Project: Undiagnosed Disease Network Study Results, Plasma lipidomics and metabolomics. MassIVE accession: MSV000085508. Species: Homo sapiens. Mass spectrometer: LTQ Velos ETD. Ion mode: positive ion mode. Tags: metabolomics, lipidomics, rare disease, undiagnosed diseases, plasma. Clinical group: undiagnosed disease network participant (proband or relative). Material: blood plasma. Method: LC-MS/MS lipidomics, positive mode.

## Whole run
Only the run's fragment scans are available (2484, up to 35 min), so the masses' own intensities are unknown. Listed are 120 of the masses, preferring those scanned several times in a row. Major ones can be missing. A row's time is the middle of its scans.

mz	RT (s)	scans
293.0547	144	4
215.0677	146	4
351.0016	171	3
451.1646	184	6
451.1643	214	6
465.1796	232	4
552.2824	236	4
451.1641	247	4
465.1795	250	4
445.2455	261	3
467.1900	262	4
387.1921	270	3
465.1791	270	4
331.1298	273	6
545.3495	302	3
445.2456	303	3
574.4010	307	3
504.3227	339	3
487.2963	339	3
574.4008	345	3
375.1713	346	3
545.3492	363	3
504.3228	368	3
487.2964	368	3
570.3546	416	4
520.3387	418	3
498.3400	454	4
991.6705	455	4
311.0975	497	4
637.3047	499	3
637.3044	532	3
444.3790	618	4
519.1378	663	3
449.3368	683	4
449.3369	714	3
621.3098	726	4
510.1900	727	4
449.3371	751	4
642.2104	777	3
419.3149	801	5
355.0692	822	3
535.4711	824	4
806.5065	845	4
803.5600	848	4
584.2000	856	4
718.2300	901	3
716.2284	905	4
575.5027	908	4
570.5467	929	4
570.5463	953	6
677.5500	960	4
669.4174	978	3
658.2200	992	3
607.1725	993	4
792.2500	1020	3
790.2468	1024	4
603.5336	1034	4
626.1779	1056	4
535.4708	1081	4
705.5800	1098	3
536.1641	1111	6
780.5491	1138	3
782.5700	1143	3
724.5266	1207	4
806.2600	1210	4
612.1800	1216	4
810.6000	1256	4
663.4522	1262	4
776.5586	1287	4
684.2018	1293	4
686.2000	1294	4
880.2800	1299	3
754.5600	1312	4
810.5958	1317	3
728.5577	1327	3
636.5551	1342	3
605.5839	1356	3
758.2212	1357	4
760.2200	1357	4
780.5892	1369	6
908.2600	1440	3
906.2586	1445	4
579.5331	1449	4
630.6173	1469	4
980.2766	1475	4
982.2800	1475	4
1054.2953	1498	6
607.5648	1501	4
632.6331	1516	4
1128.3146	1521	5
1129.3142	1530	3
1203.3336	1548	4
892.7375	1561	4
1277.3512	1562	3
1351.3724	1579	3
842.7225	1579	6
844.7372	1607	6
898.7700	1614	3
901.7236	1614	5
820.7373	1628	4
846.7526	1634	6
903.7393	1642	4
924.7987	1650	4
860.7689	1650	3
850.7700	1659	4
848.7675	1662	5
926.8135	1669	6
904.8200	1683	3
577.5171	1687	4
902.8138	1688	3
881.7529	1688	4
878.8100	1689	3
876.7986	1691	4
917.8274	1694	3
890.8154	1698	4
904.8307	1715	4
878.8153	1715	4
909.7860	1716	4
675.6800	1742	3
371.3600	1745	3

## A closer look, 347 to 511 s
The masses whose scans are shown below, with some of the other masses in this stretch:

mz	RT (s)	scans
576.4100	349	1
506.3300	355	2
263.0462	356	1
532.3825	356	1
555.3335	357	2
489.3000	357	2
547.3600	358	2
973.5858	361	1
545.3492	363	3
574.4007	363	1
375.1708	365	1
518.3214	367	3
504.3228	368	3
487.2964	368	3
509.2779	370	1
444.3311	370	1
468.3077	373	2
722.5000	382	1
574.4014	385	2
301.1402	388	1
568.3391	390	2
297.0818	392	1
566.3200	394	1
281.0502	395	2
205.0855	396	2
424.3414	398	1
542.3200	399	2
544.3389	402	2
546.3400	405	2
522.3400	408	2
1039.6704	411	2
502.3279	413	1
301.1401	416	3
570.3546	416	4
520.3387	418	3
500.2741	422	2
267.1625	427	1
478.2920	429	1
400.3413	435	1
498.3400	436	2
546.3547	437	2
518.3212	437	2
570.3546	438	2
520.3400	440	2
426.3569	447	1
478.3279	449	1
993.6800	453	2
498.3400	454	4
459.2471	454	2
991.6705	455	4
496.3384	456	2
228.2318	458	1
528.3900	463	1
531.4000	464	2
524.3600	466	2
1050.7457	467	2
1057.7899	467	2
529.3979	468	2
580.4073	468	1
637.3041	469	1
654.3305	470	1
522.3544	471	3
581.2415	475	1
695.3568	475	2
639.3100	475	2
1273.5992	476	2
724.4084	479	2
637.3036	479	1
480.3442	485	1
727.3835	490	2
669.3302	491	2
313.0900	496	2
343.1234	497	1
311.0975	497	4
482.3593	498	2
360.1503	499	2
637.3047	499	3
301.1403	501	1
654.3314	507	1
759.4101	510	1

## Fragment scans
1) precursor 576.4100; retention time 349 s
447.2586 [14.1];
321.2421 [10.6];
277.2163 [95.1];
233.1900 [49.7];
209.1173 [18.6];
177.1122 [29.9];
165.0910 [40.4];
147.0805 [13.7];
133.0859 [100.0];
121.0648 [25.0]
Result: [M+NH4]+ of C30H54O9; best candidate, uncertain: Anapoe-X-114, CC(C)(C)CC(C)(C)c1ccc(OCCOCCOCCOCCOCCOCCOCCOCCO)cc1. Class: Benzene and substituted derivatives.
Structure candidates for C30H54O9 [M+NH4]+, most likely first: 61% Anapoe-X-114, CC(C)(C)CC(C)(C)c1ccc(OCCOCCOCCOCCOCCOCCOCCOCCO)cc1; 39% something else
Peaks: 121.0648 C8H9O+; 133.0859 C6H13O3+; 147.0805 C10H11O+; 165.0910 C10H13O2+; 177.1122 C8H17O4+; 209.1173 C12H17O3+; 233.1900 C16H25O+; 277.2163 C18H29O2+; 447.2586 C22H39O9+

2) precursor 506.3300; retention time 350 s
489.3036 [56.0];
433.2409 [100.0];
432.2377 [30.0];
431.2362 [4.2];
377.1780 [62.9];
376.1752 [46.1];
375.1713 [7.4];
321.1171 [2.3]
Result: Neutral losses: NH3 to 489.3036. No formula scored well. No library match.

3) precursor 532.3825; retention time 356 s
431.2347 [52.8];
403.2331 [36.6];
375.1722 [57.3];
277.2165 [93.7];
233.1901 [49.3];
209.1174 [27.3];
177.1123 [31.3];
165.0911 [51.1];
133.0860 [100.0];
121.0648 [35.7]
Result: [M+NH4]+ of C28H50O8, probably CC(C)(C)CC(C)(C)c1ccc(OCCOCCOCCOCCOCCOCCOCCO)cc1.
Structure candidates for C28H50O8 [M+NH4]+, most likely first: 72% CC(C)(C)CC(C)(C)c1ccc(OCCOCCOCCOCCOCCOCCOCCO)cc1; 28% something else
Peaks: 121.0648 C8H9O+; 165.0911 C10H13O2+; 209.1174 C12H17O3+; 233.1901 C16H25O+ (*CCOc1ccc(C(C)(C)CC(C)(C)C)cc1); 277.2165 C18H29O2+ (*CCOCCOc1ccc(C(C)(C)CC(C)(C)C)cc1); 403.2331 C20H35O8+ (*c1ccc(OCCOCCOCCOCCOCCOCCOCCO)cc1)

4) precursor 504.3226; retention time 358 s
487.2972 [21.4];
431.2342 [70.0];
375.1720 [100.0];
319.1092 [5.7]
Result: Best ion formula, uncertain: C29H47NO4P+.
Structure candidates for C29H43O4P [M+NH4]+, most likely first: 47% CC(C)(C)c1cc2c(c(C(C)(C)C)c1)OP(=O)(O)Oc1c(cc(C(C)(C)C)cc1C(C)(C)C)C2; 53% something else
Peaks: 319.1092 C17H20O4P+; 375.1720 C21H28O4P+; 431.2342 C25H36O4P+; 487.2972 C29H44O4P+

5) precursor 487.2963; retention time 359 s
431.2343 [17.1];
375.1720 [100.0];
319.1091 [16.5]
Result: [M+H]+ of C29H43O4P; best candidate, uncertain: CC(C)(C)c1cc2c(c(C(C)(C)C)c1)OP(=O)(O)Oc1c(cc(C(C)(C)C)cc1C(C)(C)C)C2. Class: Organic phosphoric acids and derivatives.
Structure candidates for C29H43O4P [M+H]+, most likely first: 54% CC(C)(C)c1cc2c(c(C(C)(C)C)c1)OP(=O)(O)Oc1c(cc(C(C)(C)C)cc1C(C)(C)C)C2; 4% CC(C)(C)c1ccc2c(C(C)(C)C)c1Cc1c(C(C)(C)C)ccc(c1C(C)(C)C)OP(=O)(O)O2; 4% COP1(=O)Oc2c(cc(C(C)(C)C)cc2C(C)(C)C)-c2cc(C(C)(C)C)cc(C(C)(C)C)c2O1; 4% CC(C)(C)c1cc2c(c(C(C)(C)C)c1)Cc1c(cc(C(C)(C)C)cc1C(C)(C)C)OP(=O)(O)O2; 34% something else
Peaks: 319.1091 C17H20O4P+; 375.1720 C21H28O4P+; 431.2343 C25H36O4P+

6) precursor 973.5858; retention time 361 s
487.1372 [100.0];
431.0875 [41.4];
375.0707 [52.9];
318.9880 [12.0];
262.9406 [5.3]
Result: Best ion formula, uncertain: C58H87O8P2+. This scan alone may not settle the call.

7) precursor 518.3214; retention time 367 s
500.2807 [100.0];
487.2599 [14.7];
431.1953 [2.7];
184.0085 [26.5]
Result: Composition C26H49NO7P+; not identified further. This scan alone may not settle the call. Much of the strong signal is not assigned to this ion.

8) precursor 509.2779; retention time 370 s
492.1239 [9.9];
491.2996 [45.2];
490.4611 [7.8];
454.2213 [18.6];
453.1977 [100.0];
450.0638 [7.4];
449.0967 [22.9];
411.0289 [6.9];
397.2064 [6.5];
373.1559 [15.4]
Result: Appears at about the same time as scan 5, and together they fit one molecule, C29H43O4P, as [M+H]+ there and [M+Na]+ here. So this ion is probably C29H43NaO4P+.

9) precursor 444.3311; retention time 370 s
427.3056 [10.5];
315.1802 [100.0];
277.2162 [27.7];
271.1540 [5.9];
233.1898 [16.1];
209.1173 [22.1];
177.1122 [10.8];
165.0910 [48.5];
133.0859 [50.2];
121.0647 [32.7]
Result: [M+NH4]+ of C24H42O6, probably CC(C)(C)CC(C)(C)c1ccc(OCCOCCOCCOCCOCCO)cc1. Class: Benzene and substituted derivatives.
Structure candidates for C24H42O6 [M+NH4]+, most likely first: 71% CC(C)(C)CC(C)(C)c1ccc(OCCOCCOCCOCCOCCO)cc1; 4% CCCCCC(C)(C)c1ccc(OCCOCCOCCOCCOCCO)cc1; 25% something else
Peaks: 121.0647 C8H9O+; 165.0910 C10H13O2+; 209.1173 C12H17O3+; 233.1898 C16H25O+ (*CCOc1ccc(C(C)(C)CC(C)(C)C)cc1); 271.1540 C14H23O5+; 315.1802 C16H27O6+ (*c1ccc(OCCOCCOCCOCCOCCO)cc1); 427.3056 C24H43O6+

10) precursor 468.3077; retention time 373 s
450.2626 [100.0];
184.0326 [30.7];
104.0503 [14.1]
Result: Composition C22H47NO7P+; not identified further. This scan alone may not settle the call. Much of the strong signal is not assigned to this ion.

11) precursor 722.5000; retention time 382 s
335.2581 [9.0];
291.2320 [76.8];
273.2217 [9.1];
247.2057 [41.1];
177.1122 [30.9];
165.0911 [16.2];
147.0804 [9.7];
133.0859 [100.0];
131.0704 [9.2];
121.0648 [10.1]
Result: [M+NH4]+ of C37H68O12; a weak lead is CCCCCCCCCc1ccc(OCCOCCOCCOCCOCCOCCOCCOCCOCCOCCOCCO)cc1 or something close to it. Class: Phenol ethers.
Structure candidates for C37H68O12 [M+NH4]+, most likely first: 39% CCCCCCCCCc1ccc(OCCOCCOCCOCCOCCOCCOCCOCCOCCOCCOCCO)cc1; 5% CCCCCCC(C)(C)c1ccc(OCCOCCOCCOCCOCCOCCOCCOCCOCCOCCOCCO)cc1; 5% CCC(C)CCC(CC)c1ccc(OCCOCCOCCOCCOCCOCCOCCOCCOCCOCCOCCO)cc1; 4% CCCCCC(C)(CC)c1ccc(OCCOCCOCCOCCOCCOCCOCCOCCOCCOCCOCCO)cc1; 47% something else
Peaks: 121.0648 C8H9O+; 131.0704 C6H11O3+; 133.0859 C6H13O3+; 147.0804 C10H11O+; 165.0911 C10H13O2+; 177.1122 C8H17O4+; 247.2057 C17H27O+; 273.2217 C19H29O+; 291.2320 C19H31O2+; 335.2581 C21H35O3+

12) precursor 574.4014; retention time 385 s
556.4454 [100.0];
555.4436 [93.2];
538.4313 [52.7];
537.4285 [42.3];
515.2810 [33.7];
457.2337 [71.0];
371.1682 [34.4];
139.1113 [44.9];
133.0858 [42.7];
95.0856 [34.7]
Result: Fragments with one fitting formula: 133.0858 C6H13O3+, 95.0856 C7H11+. No formula scored well. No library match.

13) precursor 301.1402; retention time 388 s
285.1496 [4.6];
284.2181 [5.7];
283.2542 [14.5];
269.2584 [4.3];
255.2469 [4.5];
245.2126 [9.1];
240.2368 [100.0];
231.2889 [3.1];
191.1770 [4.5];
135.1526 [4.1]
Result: Composition C16H22NaO4+; not identified further. Another ion of the same compound would help confirm this. Much of the strong signal is not assigned to this ion.

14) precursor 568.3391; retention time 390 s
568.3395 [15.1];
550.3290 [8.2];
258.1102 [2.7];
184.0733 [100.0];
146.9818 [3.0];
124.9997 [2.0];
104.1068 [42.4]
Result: Likely the lipid LPC 22:6 (C30H50NO7P, [M+H]+).
Peaks: 104.1068 C5H14NO+; 184.0733 C5H15NO4P+; 550.3290 C30H49NO6P+; 568.3395 C30H51NO7P+ precursor

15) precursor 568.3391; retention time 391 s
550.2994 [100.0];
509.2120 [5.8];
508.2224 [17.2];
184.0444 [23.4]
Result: Composition C30H51NO7P+; not identified further. This scan alone may not settle the call. Much of the strong signal is not assigned to this ion.

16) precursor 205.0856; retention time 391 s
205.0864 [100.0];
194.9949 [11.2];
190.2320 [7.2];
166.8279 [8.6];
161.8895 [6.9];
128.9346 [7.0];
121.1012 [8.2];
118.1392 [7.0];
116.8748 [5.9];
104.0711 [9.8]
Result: Best ion formula, uncertain: C12H13O3+. This scan alone may not settle the call.

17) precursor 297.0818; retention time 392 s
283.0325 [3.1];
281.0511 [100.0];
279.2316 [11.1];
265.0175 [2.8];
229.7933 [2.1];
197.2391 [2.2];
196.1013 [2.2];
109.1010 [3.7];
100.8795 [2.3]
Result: Reads as siloxane background ion.

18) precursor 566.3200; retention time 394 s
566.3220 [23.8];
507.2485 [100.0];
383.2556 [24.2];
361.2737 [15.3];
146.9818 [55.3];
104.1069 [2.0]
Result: Likely the lipid LPC 20:4 (C28H50NO7P, [M+Na]+).
Peaks: 146.9818 C2H5NaO4P+; 361.2737 C23H37O3+; 507.2485 C25H41NaO7P+; 566.3220 C28H50NNaO7P+ precursor

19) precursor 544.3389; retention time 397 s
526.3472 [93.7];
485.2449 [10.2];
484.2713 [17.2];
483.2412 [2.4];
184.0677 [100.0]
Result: Composition C28H51NO7P+; not identified further. This scan alone may not settle the call. Much of the strong signal is not assigned to this ion.

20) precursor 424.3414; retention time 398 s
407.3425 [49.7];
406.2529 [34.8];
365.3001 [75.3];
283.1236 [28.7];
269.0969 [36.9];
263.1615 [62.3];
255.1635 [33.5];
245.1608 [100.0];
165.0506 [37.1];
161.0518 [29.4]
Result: Best ion formula, uncertain: C25H46NO4+.

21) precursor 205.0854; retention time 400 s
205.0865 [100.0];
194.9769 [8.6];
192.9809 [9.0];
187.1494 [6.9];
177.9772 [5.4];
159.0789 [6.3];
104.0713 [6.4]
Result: Best ion formula, uncertain: C12H13O3+. This scan alone may not settle the call.

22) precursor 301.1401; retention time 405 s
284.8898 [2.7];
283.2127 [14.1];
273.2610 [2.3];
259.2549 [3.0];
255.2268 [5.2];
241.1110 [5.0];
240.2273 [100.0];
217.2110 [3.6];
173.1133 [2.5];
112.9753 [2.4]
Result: Composition C16H22NaO4+; not identified further. Another ion of the same compound would help confirm this. Much of the strong signal is not assigned to this ion.

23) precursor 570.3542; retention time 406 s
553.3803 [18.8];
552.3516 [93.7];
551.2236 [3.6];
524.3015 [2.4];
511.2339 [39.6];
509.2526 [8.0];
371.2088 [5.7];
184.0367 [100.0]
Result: Composition C30H53NO7P+; not identified further. This scan alone may not settle the call.

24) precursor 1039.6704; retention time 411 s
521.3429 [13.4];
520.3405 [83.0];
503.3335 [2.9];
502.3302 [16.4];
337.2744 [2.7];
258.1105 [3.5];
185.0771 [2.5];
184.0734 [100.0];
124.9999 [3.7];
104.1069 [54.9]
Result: Best ion formula, uncertain: C52H101N2O14P2+. Class: Glycerophospholipids.
Peaks: 104.1069 C5H14NO+; 184.0734 C5H15NO4P+

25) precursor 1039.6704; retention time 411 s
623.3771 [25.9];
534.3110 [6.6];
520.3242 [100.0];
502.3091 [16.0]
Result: Best ion formula, uncertain: C52H101N2O14P2+. This scan alone may not settle the call. Much of the strong signal is not assigned to this ion.

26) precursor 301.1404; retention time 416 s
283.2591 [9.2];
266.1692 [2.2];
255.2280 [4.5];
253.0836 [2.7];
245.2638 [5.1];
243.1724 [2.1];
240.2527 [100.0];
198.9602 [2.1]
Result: Best ion formula, uncertain: C16H22NaO4+.

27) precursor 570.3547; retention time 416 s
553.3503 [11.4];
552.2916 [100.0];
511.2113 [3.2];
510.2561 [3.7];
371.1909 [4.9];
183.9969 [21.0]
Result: Composition C30H53NO7P+; not identified further. This scan alone may not settle the call. Much of the strong signal is not assigned to this ion.

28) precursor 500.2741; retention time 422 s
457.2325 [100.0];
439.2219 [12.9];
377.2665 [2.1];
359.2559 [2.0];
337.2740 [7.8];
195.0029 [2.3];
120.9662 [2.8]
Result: A weak lead: LPE 18:2, C23H44NO7P, [M+Na]+.
Peaks: 337.2740 C21H37O3+; 439.2219 C21H37NaO6P+; 457.2325 C21H39NaO7P+

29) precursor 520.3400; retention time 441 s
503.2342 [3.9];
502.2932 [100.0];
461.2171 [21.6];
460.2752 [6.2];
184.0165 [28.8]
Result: Composition C26H51NO7P+; not identified further. This scan alone may not settle the call. Much of the strong signal is not assigned to this ion.

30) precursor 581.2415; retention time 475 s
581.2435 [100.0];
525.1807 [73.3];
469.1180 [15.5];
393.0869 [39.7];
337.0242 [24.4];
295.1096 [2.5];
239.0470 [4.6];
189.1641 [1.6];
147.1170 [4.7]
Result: Neutral losses: C4H8 to 525.1807. Fragments with one fitting formula: 147.1170 C11H15+. Formula candidates: C29H43O8P2+, score 0.22. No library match.

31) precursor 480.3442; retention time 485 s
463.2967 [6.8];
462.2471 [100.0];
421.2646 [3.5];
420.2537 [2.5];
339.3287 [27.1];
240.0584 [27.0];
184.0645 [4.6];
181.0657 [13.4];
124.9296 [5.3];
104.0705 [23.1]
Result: Composition C24H51NO6P+; not identified further. This scan alone may not settle the call.

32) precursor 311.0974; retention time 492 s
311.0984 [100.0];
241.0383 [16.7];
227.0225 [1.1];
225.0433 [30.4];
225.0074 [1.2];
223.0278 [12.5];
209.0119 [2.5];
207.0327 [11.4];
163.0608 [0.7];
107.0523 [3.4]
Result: Reads as siloxane background ion.

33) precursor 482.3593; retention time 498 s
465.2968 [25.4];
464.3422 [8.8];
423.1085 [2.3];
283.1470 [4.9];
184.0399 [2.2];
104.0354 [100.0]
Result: Composition C24H53NO6P+; not identified further. This scan alone may not settle the call.

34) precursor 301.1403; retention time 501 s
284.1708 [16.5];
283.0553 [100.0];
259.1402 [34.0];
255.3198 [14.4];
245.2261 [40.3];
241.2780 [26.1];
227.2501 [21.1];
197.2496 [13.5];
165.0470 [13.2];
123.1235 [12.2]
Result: Composition C16H22NaO4+; not identified further. Another ion of the same compound would help confirm this.

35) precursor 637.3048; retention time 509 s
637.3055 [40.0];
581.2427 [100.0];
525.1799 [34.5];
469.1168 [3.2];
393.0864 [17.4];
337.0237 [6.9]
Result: [M+H]+ of C33H50O8P2; best candidate, uncertain: CC(C)(C)c1ccc(OP2(=O)OCC3(CO2)COP(=O)(Oc2ccc(C(C)(C)C)cc2C(C)(C)C)OC3)c(C(C)(C)C)c1. This scan alone may not settle the call.
Structure candidates for C33H50O8P2 [M+H]+, most likely first: 60% CC(C)(C)c1ccc(OP2(=O)OCC3(CO2)COP(=O)(Oc2ccc(C(C)(C)C)cc2C(C)(C)C)OC3)c(C(C)(C)C)c1; 40% something else
Peaks: 337.0237 C11H15O8P2+; 393.0864 C15H23O8P2+; 525.1799 C25H35O8P2+; 581.2427 C29H43O8P2+; 637.3055 C33H51O8P2+ precursor

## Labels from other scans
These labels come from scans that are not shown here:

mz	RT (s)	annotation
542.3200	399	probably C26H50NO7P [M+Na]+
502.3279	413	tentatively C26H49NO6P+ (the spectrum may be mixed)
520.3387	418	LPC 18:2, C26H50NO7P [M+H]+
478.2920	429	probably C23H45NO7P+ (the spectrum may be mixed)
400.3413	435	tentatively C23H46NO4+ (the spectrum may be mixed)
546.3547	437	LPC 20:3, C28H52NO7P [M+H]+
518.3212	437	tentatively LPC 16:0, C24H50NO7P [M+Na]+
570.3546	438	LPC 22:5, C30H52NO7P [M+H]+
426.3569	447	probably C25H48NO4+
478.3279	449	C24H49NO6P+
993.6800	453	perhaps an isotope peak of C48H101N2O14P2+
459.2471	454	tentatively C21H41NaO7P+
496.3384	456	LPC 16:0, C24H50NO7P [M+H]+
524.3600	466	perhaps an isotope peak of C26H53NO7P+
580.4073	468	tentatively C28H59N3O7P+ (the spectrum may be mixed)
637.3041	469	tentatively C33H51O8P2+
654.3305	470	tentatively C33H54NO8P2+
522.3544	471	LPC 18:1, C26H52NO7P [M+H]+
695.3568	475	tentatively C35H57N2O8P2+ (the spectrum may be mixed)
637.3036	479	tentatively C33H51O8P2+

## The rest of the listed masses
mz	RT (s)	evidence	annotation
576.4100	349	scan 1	tentatively Anapoe-X-114, C30H54O9 [M+NH4]+, usually a lab contaminant
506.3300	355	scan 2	unknown
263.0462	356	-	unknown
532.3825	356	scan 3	likely CC(C)(C)CC(C)(C)c1ccc(OCCOCCOCCOCCOCCOCCOCCO)cc1, C28H50O8 [M+NH4]+, usually a lab contaminant
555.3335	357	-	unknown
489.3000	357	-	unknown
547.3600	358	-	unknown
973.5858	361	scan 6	tentatively C58H87O8P2+
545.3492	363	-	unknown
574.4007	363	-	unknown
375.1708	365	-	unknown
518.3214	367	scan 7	probably C26H49NO7P+ (the spectrum may be mixed)
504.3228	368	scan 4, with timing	probably [M+NH4]+ of the molecule that gives 487.2964 (C29H43O4P), usually a lab contaminant
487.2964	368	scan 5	tentatively CC(C)(C)c1cc2c(c(C(C)(C)C)c1)OP(=O)(O)Oc1c(cc(C(C)(C)C)cc1C(C)(C)C)C2, C29H43O4P [M+H]+, usually a lab contaminant
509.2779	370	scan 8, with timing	probably [M+Na]+ of the molecule that gives 487.2964 (C29H43O4P), usually a lab contaminant
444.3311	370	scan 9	likely CC(C)(C)CC(C)(C)c1ccc(OCCOCCOCCOCCOCCO)cc1, C24H42O6 [M+NH4]+, usually a lab contaminant
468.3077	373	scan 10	probably C22H47NO7P+ (the spectrum may be mixed)
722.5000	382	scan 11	tentatively CCCCCCCCCc1ccc(OCCOCCOCCOCCOCCOCCOCCOCCOCCOCCOCCO)cc1 or an isomer, C37H68O12 [M+NH4]+, usually a lab contaminant
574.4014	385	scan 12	unknown
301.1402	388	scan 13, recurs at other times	probably C16H22NaO4+ (the spectrum may be mixed) (perhaps background, or a peak's tail)
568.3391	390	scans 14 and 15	likely LPC 22:6, C30H50NO7P [M+H]+
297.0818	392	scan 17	probably a siloxane background ion
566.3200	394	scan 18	likely LPC 20:4, C28H50NO7P [M+Na]+
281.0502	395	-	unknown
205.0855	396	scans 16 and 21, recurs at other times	tentatively C12H13O3+ (perhaps background, or a peak's tail)
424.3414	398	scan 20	tentatively C25H46NO4+
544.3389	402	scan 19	probably C28H51NO7P+ (the spectrum may be mixed)
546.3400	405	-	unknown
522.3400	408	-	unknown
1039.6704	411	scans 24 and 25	tentatively C52H101N2O14P2+
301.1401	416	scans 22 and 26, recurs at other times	probably C16H22NaO4+ (the spectrum may be mixed) (perhaps background, or a peak's tail)
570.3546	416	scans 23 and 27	probably C30H53NO7P+
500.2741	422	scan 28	tentatively LPE 18:2, C23H44NO7P [M+Na]+
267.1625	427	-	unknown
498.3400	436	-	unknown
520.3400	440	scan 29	probably C26H51NO7P+ (the spectrum may be mixed)
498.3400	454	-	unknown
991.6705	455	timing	probably [2M+H]+ of the molecule that gives 496.3384 (LPC 16:0)
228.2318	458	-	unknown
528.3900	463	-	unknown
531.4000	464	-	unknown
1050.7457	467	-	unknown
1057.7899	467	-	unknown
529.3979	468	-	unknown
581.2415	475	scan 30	unknown
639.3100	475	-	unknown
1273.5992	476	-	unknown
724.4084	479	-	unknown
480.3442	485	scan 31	probably C24H51NO6P+
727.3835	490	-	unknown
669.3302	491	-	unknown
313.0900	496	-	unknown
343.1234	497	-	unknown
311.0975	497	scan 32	probably a siloxane background ion
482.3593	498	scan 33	probably C24H53NO6P+
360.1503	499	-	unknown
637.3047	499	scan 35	tentatively CC(C)(C)c1ccc(OP2(=O)OCC3(CO2)COP(=O)(Oc2ccc(C(C)(C)C)cc2C(C)(C)C)OC3)c(C(C)(C)C)c1, C33H50O8P2 [M+H]+, usually a lab contaminant
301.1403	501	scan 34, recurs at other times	probably C16H22NaO4+ (perhaps background, or a peak's tail)
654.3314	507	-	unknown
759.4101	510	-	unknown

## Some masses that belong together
- At 368 s, 3 masses probably come from one molecule, tentatively CC(C)(C)c1cc2c(c(C(C)(C)C)c1)OP(=O)(O)Oc1c(cc(C(C)(C)C)cc1C(C)(C)C)C2 (C29H43O4P), usually a lab contaminant: 487.2964 [M+H]+, 509.2779 [M+Na]+ and 504.3228 [M+NH4]+.
- At 456 s, 2 masses probably come from one molecule, LPC 16:0 (C24H50NO7P): 496.3384 [M+H]+ and 991.6705 [2M+H]+.